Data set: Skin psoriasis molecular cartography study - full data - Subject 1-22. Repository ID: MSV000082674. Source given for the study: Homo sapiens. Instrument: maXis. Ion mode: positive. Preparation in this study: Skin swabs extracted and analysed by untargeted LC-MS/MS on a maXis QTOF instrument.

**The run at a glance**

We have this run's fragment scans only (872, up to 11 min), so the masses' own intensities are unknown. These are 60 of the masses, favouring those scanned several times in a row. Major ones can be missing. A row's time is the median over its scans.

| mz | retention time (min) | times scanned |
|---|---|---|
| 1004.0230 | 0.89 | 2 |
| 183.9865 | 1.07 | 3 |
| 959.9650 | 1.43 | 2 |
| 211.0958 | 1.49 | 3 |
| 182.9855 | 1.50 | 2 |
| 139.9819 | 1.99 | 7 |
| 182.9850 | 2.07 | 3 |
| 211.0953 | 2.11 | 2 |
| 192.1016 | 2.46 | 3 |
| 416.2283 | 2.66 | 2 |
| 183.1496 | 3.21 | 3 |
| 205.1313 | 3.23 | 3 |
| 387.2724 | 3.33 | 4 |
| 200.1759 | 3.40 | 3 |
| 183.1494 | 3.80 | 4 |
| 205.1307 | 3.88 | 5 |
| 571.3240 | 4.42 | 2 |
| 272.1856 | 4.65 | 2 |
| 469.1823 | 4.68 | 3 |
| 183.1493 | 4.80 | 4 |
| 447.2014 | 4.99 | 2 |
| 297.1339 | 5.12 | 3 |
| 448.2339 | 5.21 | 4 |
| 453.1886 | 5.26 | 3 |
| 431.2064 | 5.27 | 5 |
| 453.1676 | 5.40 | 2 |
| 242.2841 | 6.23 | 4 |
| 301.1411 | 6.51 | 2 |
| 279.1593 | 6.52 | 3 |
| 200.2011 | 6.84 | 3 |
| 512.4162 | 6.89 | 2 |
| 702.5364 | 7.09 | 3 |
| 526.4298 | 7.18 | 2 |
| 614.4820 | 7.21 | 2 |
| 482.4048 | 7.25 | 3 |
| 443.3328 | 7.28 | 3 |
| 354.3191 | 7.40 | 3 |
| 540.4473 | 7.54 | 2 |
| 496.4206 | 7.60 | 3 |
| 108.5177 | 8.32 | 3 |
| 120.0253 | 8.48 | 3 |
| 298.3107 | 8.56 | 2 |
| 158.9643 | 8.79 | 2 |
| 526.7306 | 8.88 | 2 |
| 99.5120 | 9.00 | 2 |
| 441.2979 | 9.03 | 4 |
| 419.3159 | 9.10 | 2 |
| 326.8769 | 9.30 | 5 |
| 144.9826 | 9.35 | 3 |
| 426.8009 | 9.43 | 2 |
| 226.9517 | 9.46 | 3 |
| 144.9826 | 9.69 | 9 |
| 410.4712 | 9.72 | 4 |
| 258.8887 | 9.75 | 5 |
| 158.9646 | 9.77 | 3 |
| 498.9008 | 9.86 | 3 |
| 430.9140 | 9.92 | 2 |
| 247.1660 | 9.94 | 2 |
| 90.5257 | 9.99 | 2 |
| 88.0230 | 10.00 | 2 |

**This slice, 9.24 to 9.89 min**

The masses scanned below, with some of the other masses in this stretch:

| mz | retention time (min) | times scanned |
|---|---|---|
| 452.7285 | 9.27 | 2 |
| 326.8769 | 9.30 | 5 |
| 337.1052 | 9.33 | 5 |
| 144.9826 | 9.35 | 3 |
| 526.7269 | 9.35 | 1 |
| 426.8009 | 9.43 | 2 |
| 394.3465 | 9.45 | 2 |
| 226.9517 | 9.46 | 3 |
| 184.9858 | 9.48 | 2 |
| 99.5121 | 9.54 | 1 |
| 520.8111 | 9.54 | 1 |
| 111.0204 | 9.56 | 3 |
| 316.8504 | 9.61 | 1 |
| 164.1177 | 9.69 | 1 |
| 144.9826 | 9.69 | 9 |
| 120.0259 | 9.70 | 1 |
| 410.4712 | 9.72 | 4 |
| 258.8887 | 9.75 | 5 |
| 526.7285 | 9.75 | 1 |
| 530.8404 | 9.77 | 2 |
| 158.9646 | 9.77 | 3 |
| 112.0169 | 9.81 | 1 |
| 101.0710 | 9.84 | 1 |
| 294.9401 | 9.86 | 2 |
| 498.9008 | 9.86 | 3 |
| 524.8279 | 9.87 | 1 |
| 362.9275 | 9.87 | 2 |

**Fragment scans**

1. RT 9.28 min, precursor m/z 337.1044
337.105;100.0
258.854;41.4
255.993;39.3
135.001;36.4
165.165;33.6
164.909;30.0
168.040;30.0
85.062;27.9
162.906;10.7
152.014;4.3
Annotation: No confident formula. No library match.

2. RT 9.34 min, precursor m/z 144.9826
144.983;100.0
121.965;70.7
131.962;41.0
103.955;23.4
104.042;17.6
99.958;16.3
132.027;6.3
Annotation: Likely inorganic or metal-containing ion.

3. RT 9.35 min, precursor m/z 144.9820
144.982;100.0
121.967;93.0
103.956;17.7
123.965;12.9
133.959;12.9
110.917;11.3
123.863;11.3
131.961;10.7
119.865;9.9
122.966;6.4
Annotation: Tentative composition C5H2N2NaS+. A better scan would help confirm this. Much of the strong signal is not assigned to this ion.

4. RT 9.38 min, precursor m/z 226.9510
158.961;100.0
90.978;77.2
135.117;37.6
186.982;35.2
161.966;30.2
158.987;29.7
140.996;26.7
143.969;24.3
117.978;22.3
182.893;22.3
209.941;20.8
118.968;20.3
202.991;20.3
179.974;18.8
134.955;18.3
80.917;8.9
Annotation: Likely salt cluster ion. A better scan would help confirm this.

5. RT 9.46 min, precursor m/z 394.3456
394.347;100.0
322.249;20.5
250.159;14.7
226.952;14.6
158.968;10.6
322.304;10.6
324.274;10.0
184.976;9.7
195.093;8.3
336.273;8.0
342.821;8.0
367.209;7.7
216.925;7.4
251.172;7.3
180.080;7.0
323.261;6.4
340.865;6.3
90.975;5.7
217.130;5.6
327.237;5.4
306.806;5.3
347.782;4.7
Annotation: Tentative composition C28H44N+. A better scan would help confirm this.

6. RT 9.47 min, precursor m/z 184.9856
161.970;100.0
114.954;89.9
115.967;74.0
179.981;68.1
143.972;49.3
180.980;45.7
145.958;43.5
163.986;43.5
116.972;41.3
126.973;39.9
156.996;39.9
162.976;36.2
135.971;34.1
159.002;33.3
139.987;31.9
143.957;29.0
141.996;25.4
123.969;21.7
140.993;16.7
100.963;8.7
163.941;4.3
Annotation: Likely inorganic or metal-containing ion. A better scan would help confirm this.

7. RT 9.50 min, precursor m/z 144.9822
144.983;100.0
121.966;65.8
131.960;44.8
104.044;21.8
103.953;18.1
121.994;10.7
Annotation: Likely inorganic or metal-containing ion.

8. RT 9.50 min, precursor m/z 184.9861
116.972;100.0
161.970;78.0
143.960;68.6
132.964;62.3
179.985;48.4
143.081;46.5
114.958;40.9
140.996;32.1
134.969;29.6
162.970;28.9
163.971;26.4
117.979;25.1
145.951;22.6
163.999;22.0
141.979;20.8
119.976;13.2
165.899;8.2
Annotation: Likely inorganic or metal-containing ion. A better scan would help confirm this.

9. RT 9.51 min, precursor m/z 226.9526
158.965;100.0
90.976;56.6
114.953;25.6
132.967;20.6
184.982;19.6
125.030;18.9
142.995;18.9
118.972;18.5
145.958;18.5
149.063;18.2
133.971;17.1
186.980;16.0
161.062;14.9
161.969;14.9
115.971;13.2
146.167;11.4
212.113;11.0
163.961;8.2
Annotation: Likely salt cluster ion. A better scan would help confirm this.

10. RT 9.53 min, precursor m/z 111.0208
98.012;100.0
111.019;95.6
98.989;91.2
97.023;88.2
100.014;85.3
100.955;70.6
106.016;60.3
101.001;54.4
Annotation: Tentative composition C2H8O3P+. A better scan would help confirm this.

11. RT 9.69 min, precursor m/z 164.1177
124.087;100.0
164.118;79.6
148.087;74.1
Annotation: Ion C9H14N3+, likely [M+H]+ of C9H13N3; structure open.
Annotated peaks:
124.087 C6H10N3+ (C3H4 lost)
148.087 C8H10N3+ (CH4 lost)
164.118 C9H14N3+ precursor
Structure candidates for C9H13N3 [M+H]+, most likely first:
C=C(C)Nc1nc(C)cc(C)n1 (in silico) (13%)
none of these (87%)

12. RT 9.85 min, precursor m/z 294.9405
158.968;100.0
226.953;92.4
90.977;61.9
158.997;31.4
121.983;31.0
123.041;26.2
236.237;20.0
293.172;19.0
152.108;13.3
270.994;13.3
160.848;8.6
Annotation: Likely salt cluster ion.

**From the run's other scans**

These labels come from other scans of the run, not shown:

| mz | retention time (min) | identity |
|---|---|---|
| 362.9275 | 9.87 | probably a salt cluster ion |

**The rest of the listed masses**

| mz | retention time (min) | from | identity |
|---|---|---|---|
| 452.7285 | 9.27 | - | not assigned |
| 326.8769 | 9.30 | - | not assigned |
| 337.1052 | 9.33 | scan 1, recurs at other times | not assigned (perhaps background, or a peak's tail) |
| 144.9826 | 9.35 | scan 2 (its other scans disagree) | probably an inorganic or metal-containing ion |
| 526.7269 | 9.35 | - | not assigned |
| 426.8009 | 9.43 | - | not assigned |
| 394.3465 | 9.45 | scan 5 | tentatively C28H44N+ |
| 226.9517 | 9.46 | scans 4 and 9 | probably a salt cluster ion |
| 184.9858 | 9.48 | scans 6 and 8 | probably an inorganic or metal-containing ion |
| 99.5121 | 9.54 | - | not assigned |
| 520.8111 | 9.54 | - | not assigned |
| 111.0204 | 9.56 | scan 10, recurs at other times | tentatively C2H8O3P+ (perhaps background, or a peak's tail) |
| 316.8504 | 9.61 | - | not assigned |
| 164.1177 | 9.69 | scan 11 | probably C9H13N3 [M+H]+ |
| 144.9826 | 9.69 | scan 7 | probably an inorganic or metal-containing ion |
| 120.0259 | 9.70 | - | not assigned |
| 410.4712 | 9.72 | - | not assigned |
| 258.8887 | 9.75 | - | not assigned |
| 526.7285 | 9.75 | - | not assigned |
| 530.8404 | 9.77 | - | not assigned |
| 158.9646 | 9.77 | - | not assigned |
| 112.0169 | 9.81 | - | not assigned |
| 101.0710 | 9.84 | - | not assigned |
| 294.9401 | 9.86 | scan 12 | probably a salt cluster ion |
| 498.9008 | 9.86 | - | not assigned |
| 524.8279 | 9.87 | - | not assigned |